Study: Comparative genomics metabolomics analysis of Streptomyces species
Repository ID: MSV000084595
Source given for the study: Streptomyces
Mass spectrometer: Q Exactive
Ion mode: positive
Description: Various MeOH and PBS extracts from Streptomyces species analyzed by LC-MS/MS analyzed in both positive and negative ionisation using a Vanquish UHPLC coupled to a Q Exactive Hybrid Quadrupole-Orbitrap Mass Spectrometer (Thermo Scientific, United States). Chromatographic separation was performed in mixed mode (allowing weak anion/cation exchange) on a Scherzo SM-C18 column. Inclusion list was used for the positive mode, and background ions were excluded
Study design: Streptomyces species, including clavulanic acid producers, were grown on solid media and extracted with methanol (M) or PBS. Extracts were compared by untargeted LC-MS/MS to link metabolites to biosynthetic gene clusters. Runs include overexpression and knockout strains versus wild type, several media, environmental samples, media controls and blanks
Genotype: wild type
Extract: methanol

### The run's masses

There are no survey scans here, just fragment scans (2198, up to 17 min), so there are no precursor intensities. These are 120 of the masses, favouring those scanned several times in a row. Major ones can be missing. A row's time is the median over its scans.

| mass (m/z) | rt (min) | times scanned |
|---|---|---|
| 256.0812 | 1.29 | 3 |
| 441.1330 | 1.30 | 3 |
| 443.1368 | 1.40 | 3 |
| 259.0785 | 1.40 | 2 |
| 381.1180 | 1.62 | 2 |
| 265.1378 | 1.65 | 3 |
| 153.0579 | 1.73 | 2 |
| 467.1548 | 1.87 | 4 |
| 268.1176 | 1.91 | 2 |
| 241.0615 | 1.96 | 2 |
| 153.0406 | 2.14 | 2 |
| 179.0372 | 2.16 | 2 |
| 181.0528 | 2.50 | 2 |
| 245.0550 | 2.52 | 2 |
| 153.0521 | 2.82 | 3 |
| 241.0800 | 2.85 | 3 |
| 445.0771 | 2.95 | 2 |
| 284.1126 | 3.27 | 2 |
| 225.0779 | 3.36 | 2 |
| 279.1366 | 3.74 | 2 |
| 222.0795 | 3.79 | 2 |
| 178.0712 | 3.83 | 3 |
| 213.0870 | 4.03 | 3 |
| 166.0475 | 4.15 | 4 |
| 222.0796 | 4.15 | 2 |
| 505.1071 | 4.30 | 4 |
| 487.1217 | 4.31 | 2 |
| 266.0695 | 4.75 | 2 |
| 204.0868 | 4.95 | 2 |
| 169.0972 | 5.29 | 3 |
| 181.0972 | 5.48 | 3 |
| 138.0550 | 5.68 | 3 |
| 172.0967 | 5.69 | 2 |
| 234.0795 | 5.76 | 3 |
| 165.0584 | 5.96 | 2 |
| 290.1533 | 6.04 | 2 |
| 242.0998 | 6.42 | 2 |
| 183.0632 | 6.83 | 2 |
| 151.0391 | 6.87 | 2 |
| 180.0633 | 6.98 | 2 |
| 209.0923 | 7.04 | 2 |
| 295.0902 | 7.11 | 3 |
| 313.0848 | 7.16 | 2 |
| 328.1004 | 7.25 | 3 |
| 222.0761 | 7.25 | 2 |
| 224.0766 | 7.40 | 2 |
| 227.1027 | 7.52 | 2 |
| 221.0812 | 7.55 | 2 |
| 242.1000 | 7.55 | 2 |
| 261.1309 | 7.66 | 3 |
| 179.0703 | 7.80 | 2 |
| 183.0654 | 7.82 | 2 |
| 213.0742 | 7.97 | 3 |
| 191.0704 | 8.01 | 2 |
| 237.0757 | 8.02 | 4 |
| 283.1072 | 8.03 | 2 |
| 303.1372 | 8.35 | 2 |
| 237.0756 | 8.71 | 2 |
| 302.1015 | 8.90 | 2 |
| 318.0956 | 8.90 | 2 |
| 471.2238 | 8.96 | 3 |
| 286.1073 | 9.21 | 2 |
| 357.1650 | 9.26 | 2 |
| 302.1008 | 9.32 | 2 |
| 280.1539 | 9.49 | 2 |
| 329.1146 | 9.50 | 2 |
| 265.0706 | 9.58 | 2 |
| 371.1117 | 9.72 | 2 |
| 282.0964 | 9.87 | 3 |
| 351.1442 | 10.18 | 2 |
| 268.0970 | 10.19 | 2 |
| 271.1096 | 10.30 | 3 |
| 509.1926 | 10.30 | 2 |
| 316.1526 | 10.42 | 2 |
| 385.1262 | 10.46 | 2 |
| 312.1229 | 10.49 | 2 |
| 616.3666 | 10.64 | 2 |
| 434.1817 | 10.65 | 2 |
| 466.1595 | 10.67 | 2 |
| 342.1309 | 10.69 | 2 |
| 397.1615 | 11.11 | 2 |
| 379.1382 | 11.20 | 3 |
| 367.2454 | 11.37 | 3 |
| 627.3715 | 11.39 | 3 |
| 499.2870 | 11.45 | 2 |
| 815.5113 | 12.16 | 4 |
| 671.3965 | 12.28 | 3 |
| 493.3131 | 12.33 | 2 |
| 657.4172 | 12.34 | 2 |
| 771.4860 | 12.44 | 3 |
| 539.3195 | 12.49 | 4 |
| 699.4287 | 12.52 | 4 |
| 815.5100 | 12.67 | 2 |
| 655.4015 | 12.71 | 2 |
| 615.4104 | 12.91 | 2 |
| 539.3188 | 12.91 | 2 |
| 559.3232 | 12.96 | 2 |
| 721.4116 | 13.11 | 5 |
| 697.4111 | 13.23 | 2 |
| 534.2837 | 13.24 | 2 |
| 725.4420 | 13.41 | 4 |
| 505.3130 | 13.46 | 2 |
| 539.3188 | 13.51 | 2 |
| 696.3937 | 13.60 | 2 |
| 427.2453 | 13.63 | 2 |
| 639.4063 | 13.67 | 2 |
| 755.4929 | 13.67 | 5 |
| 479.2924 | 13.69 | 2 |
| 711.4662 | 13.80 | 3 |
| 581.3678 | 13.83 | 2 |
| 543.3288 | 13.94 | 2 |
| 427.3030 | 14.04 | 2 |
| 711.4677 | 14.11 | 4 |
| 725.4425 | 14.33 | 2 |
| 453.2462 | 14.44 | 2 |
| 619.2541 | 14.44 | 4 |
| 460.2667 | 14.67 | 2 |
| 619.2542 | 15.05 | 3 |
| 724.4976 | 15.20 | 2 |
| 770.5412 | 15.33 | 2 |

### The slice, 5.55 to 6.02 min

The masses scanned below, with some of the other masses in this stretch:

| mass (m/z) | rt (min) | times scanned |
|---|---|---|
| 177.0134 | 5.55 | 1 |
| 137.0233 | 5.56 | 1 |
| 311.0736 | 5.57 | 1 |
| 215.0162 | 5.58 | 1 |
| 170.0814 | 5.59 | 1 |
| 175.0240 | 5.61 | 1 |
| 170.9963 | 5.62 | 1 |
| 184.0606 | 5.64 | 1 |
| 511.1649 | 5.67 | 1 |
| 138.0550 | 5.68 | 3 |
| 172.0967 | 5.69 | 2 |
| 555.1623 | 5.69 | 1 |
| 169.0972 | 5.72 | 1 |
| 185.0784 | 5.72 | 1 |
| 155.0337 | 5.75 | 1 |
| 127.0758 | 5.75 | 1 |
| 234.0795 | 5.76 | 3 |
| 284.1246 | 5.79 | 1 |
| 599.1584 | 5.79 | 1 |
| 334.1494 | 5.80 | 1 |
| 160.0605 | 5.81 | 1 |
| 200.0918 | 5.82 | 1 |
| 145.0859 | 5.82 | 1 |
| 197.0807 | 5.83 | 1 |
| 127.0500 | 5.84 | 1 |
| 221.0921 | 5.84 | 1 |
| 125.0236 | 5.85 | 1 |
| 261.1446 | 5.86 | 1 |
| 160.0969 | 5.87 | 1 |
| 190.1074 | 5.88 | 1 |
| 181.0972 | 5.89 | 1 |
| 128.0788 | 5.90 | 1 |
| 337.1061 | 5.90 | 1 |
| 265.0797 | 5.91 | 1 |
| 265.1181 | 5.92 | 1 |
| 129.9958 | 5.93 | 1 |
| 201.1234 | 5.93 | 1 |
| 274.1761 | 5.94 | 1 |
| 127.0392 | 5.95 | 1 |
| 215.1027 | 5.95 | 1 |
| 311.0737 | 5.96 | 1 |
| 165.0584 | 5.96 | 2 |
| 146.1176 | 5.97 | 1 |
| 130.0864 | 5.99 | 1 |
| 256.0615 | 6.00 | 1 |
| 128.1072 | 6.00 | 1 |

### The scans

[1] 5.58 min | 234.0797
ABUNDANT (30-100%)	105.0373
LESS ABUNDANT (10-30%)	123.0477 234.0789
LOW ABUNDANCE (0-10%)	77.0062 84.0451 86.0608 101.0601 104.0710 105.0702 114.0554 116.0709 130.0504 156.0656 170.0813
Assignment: Ion formula probably C9H16NO4S+. Estimated probability 0.61.
Peaks: 234.0789: precursor; 123.0477: C4H11O2S+; 105.0702: C8H9+; 105.0373: C4H9OS+; 77.0062: C2H5OS+

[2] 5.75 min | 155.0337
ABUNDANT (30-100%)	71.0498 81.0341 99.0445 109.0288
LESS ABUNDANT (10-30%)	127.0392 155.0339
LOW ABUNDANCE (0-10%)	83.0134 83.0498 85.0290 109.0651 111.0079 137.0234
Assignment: [M+H]+ of patulin (C7H6O4); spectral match. O=C1C=C2C(=CCOC2O)O1 A positional isomer or stereoisomer could give the same spectrum. Belongs to Organoheterocyclic compounds > Pyrans.
Peaks: 155.0339: precursor; 137.0234: C7H5O3+ (loss of H2O); 127.0392: C6H7O3+ (loss of CO); 111.0079: C5H3O3+ (loss of C2H4O); 109.0288: C6H5O2+ (loss of CH2O2); 99.0445: C5H7O2+ (loss of C2O2); 85.0290: C4H5O2+ (loss of C3H2O2); 83.0498: C5H7O+ (loss of C2O3); 83.0134: C4H3O2+ (loss of C3H4O2); 81.0341: C5H5O+ (loss of C2H2O3); 71.0498: C4H7O+ (loss of C3O3)

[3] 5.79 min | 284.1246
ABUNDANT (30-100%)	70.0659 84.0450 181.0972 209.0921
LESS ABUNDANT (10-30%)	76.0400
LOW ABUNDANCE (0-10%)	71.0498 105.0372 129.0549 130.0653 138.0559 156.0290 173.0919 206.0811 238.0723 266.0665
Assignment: C12H18N3O5+; most likely C12H17N3O5 as [M+H]+. No structure assigned. Estimated probability 0.90.
Ranked candidates for C12H17N3O5 [M+H]+: O=C(O)CNC(=O)C1CCCN1C(=O)C1CCC(=O)N1 (in silico) (16%); O=C1CCC(C(=O)NCC(=O)N2CCCC2C(=O)O)N1 (6%); something else (78%)
Peaks: 209.0921: C10H13N2O3+ (loss of C2H5NO2); 181.0972: C9H13N2O2+; 173.0919: C7H13N2O3+; 84.0450: C4H6NO+; 76.0400: C2H6NO2+; 70.0659: C4H8N+

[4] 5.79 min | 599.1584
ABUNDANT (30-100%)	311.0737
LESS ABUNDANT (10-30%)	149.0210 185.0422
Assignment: The ion is C24H32NaO16+. Estimated probability 0.98.
Peaks: 311.0737: C12H16NaO8+; 185.0422: C6H10NaO5+; 149.0210: C6H6NaO3+

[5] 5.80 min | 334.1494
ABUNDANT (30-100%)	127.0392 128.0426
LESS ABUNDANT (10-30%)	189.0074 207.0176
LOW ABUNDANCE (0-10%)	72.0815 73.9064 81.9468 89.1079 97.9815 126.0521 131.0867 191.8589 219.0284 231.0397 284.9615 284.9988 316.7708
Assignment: Ion formula probably C14H24NO8+. Some main peaks are unassigned, so the spectrum may be mixed.

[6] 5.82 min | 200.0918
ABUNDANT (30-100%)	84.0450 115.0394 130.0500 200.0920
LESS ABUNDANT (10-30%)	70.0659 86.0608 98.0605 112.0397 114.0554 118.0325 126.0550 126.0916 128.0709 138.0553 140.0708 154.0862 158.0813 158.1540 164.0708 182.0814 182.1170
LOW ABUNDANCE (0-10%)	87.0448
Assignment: The ion is C9H14NO4+. Estimated probability 0.99.
Peaks: 200.0920: precursor; 182.0814: C9H12NO3+ (loss of H2O); 164.0708: C9H10NO2+ (loss of 2 H2O); 158.0813: C7H12NO3+ (loss of C2H2O); 154.0862: C8H12NO2+ (loss of CH2O2); 140.0708: C7H10NO2+ (loss of C2H4O2); 138.0553: C7H8NO2+ (loss of C2H6O2); 130.0500: C5H8NO3+ (loss of C4H6O); 128.0709: C6H10NO2+ (loss of C3H4O2); 126.0916: C7H12NO+ (loss of C2H2O3); 126.0550: C6H8NO2+ (loss of C3H6O2); 115.0394: C5H7O3+ (loss of C4H7NO); 114.0554: C5H8NO2+ (loss of C4H6O2); 112.0397: C5H6NO2+ (loss of C4H8O2); 98.0605: C5H8NO+; 87.0448: C4H7O2+; 86.0608: C4H8NO+; 84.0450: C4H6NO+; 70.0659: C4H8N+

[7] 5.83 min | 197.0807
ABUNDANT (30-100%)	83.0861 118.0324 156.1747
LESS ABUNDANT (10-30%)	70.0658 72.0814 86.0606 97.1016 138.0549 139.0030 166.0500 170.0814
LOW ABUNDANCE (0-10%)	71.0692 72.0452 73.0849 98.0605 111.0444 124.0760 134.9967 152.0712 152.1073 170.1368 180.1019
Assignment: Fragments with one fitting formula: 152.0712 C8H10NO2+, 138.0549 C7H8NO2+, 124.0760 C7H10NO+, 111.0444 C6H7O2+, 97.1016 C7H13+, 86.0606 C4H8NO+, 83.0861 C6H11+.

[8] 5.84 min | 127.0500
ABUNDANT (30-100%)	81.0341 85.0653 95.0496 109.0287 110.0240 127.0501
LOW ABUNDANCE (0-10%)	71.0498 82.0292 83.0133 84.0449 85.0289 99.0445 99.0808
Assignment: The ion is C5H7N2O2+. A better scan would help confirm this.

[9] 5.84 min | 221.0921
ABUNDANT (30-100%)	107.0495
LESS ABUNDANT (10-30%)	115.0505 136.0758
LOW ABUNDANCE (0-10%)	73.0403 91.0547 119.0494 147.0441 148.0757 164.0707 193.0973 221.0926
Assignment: Likely O=C1CNC(=O)C(Cc2ccc(O)cc2)N1 or a close isomer (C11H12N2O3, [M+H]+). Estimated probability 0.72. Likely class: Carboxylic acids and derivatives.
Peaks: 221.0926: precursor; 193.0973: C10H13N2O2+ (loss of CO); 147.0441: C9H7O2+ (loss of C2H6N2O); 136.0758: C8H10NO+ (loss of C3H3NO2); 115.0505: C4H7N2O2+; 107.0495: C7H7O+

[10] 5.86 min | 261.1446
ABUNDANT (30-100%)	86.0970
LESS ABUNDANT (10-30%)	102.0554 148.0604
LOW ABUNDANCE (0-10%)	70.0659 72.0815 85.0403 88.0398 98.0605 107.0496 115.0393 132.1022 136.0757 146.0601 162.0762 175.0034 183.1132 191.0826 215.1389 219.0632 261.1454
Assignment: [M+H]+ of C11H20N2O5; a weak lead is 2-[[(2S)-2-aminohexanoyl]amino]pentanedioic acid, CCCCC(N)C(=O)NC(CCC(=O)O)C(=O)O or something close to it. Estimated probability 0.52. Likely class: Carboxylic acids and derivatives.
Peaks: 261.1454: precursor; 162.0762: C6H12NO4+ (loss of C5H9NO); 148.0604: C5H10NO4+; 102.0554: C4H8NO2+; 86.0970: C5H12N+; 72.0815: C4H10N+

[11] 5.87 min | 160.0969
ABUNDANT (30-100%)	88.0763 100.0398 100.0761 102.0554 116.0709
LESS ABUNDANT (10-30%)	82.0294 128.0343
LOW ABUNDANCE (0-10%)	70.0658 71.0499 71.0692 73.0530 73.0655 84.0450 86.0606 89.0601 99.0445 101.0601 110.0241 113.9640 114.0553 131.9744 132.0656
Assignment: C7H14NO3+; most likely C7H13NO3 as [M+H]+. No structure assigned. Estimated probability 0.85.
Peaks: 132.0656: C5H10NO3+ (loss of C2H4); 116.0709: C5H10NO2+ (loss of C2H4O); 114.0553: C5H8NO2+ (loss of C2H6O); 102.0554: C4H8NO2+ (loss of C3H6O); 100.0761: C5H10NO+ (loss of C2H4O2); 100.0398: C4H6NO2+ (loss of C3H8O); 99.0445: C5H7O2+ (loss of C2H7NO); 88.0763: C4H10NO+ (loss of C3H4O2); 84.0450: C4H6NO+ (loss of C3H8O2); 82.0294: C4H4NO+; 71.0499: C4H7O+ (loss of C3H7NO2)

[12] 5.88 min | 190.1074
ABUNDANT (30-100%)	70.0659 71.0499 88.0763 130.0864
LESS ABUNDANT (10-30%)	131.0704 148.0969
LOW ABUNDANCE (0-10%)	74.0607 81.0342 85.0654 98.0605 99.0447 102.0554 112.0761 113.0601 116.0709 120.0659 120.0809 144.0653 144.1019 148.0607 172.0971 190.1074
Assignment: The ion is C8H16NO4+. Estimated probability 1.00.
Peaks: 190.1074: precursor; 148.0969: C6H14NO3+ (loss of C2H2O); 131.0704: C6H11O3+ (loss of C2H5NO); 130.0864: C6H12NO2+ (loss of C2H4O2); 102.0554: C4H8NO2+ (loss of C4H8O2); 98.0605: C5H8NO+ (loss of C3H8O3); 88.0763: C4H10NO+; 71.0499: C4H7O+; 70.0659: C4H8N+

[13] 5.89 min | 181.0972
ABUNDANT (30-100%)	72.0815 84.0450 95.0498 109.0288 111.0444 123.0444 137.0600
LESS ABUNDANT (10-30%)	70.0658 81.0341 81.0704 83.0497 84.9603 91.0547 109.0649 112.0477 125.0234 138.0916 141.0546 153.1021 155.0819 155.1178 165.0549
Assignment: Ion formula probably C9H13N2O2+. Estimated probability 0.79.
Peaks: 155.0819: C7H11N2O2+ (loss of C2H2); 153.1021: C8H13N2O+ (loss of CO); 138.0916: C8H12NO+ (loss of HNCO); 137.0600: C8H9O2+ (loss of CH4N2); 123.0444: C7H7O2+ (loss of C2H6N2); 111.0444: C6H7O2+ (loss of C3H6N2); 109.0649: C7H9O+ (loss of C2H4N2O); 109.0288: C6H5O2+ (loss of C3H8N2); 95.0498: C6H7O+ (loss of C3H6N2O); 91.0547: C7H7+ (loss of C2H6N2O2); 84.0450: C4H6NO+ (loss of C5H7NO); 83.0497: C5H7O+ (loss of C4H6N2O); 81.0704: C6H9+; 81.0341: C5H5O+; 72.0815: C4H10N+; 70.0658: C4H8N+

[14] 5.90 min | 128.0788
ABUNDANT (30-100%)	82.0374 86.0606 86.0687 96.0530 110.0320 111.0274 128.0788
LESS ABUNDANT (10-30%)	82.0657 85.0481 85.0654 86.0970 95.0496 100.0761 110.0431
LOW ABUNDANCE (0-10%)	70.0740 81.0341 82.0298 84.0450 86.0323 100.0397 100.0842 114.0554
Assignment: Losses from the precursor: CH4O to 96.0530, C2H2O to 86.0687, C2H6O to 82.0374.

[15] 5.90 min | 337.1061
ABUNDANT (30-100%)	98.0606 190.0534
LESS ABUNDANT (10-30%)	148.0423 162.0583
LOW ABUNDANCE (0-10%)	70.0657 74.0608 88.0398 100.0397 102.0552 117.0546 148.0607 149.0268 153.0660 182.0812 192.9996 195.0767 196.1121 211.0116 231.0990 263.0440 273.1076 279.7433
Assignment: Fragments with one fitting formula: 100.0397 C4H6NO2+, 98.0606 C5H8NO+, 74.0608 C3H8NO+. Tentative formulas, best first: C12H21N2O7S+, score 0.28.

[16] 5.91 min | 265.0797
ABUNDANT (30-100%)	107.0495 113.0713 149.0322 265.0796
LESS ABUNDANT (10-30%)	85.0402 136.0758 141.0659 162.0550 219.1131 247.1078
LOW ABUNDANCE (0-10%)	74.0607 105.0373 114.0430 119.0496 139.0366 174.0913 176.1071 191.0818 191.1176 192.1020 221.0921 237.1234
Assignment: Likely Thymidine, Cc1cn(C2CC(O)C(CO)O2)c(=O)[nH]c1=O or a close isomer (C10H14N2O5, [M+Na]+). Estimated probability 0.74.
Ranked candidates for C10H14N2O5 [M+Na]+: Thymidine, Cc1cn(C2CC(O)C(CO)O2)c(=O)[nH]c1=O (37%); Cc1cn(C2OCC(O)C2CO)c(=O)nc1O (3%); something else (60%)
Peaks: 265.0796: precursor; 191.0818: C10H11N2O2+; 162.0550: C9H8NO2+; 149.0322: C5H6N2NaO2+; 141.0659: C6H9N2O2+; 136.0758: C8H10NO+; 119.0496: C8H7O+; 113.0713: C5H9N2O+; 107.0495: C7H7O+; 85.0402: C3H5N2O+; 74.0607: C3H8NO+

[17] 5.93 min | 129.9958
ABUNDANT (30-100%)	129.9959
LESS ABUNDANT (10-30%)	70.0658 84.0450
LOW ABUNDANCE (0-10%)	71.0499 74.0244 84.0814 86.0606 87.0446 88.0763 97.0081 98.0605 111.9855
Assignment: Losses from the precursor: H2O to 111.9855.

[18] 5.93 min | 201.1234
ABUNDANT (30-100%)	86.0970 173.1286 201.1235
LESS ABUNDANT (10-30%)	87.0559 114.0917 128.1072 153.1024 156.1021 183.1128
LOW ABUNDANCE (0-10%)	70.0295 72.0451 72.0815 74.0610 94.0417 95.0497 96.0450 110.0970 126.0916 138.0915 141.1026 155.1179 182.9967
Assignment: The ion is C9H17N2O3+. Estimated probability 1.00.
Peaks: 201.1235: precursor; 183.1128: C9H15N2O2+ (loss of H2O); 173.1286: C8H17N2O2+ (loss of CO); 156.1021: C8H14NO2+ (loss of CH3NO); 155.1179: C8H15N2O+ (loss of CH2O2); 153.1024: C8H13N2O+ (loss of CH4O2); 141.1026: C7H13N2O+ (loss of C2H4O2); 138.0915: C8H12NO+ (loss of CH5NO2); 128.1072: C7H14NO+ (loss of C2H3NO2); 126.0916: C7H12NO+ (loss of C2H5NO2); 114.0917: C6H12NO+ (loss of C3H5NO2); 95.0497: C6H7O+; 87.0559: C3H7N2O+; 86.0970: C5H12N+; 72.0815: C4H10N+; 72.0451: C3H6NO+; 70.0295: C3H4NO+

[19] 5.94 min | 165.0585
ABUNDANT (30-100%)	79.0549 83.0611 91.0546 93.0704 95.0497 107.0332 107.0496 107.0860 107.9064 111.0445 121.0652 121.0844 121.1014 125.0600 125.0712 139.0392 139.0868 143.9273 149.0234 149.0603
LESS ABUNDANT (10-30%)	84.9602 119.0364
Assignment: Not annotated.

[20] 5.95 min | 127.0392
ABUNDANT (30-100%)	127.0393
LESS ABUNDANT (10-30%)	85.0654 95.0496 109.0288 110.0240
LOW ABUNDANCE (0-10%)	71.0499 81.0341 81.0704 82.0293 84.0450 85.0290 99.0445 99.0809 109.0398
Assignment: The ion is C6H7O3+.

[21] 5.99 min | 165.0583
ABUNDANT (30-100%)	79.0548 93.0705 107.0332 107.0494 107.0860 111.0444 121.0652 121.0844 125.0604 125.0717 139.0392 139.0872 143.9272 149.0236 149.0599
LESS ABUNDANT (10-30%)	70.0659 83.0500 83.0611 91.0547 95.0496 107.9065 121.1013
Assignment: No annotation.

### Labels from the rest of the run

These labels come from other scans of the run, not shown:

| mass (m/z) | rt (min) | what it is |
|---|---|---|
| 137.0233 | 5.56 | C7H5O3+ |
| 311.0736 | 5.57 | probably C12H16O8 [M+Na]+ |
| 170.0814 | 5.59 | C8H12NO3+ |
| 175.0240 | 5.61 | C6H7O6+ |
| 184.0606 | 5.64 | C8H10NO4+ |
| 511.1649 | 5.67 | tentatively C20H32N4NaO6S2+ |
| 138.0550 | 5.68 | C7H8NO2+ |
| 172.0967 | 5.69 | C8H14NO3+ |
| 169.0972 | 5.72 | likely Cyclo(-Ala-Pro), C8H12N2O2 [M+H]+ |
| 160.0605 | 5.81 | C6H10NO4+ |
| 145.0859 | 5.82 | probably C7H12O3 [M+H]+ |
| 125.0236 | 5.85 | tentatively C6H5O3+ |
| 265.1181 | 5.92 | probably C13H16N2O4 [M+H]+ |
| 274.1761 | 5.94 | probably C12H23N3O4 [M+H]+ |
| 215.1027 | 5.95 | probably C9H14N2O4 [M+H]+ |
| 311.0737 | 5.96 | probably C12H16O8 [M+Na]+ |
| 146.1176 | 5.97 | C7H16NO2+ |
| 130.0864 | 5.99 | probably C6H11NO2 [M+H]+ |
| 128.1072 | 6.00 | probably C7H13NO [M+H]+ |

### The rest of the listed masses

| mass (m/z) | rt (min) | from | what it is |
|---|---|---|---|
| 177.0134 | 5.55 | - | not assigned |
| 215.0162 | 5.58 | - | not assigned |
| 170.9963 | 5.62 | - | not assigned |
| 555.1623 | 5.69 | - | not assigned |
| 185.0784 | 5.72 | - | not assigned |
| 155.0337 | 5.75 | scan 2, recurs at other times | putatively patulin, C7H6O4 [M+H]+ (perhaps background, or a peak's tail) |
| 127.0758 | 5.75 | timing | probably [M+H-H2O]+ of the molecule that gives 145.0859 (C7H12O3) |
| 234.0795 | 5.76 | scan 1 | tentatively C9H16NO4S+ |
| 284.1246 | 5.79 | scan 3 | probably C12H17N3O5 [M+H]+ |
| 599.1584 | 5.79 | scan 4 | C24H32NaO16+ |
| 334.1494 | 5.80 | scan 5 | tentatively C14H24NO8+ (the spectrum may be mixed) |
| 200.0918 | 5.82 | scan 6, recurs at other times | C9H14NO4+ (perhaps background, or a peak's tail) |
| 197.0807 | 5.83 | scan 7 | not assigned |
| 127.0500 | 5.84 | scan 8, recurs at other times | probably C5H7N2O2+ (perhaps background, or a peak's tail) |
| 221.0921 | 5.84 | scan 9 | likely O=C1CNC(=O)C(Cc2ccc(O)cc2)N1 or an isomer, C11H12N2O3 [M+H]+ |
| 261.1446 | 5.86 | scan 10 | tentatively 2-[[(2S)-2-aminohexanoyl]amino]pentanedioic acid or an isomer, C11H20N2O5 [M+H]+ |
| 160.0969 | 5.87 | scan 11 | probably C7H13NO3 [M+H]+ |
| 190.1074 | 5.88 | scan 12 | C8H16NO4+ |
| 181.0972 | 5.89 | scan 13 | tentatively C9H13N2O2+ |
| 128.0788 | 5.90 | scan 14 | not assigned |
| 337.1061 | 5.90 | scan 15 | not assigned |
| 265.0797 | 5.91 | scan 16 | likely Thymidine or an isomer, C10H14N2O5 [M+Na]+ |
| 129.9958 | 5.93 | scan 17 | not assigned |
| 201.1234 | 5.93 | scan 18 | C9H17N2O3+ |
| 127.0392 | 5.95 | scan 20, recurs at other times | probably C6H7O3+ (perhaps background, or a peak's tail) |
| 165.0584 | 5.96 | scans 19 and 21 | not assigned |
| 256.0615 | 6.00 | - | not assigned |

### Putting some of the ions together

- At 5.82 min, 2 masses probably come from one molecule, C7H12O3: 145.0859 [M+H]+ and 127.0758 [M+H-H2O]+.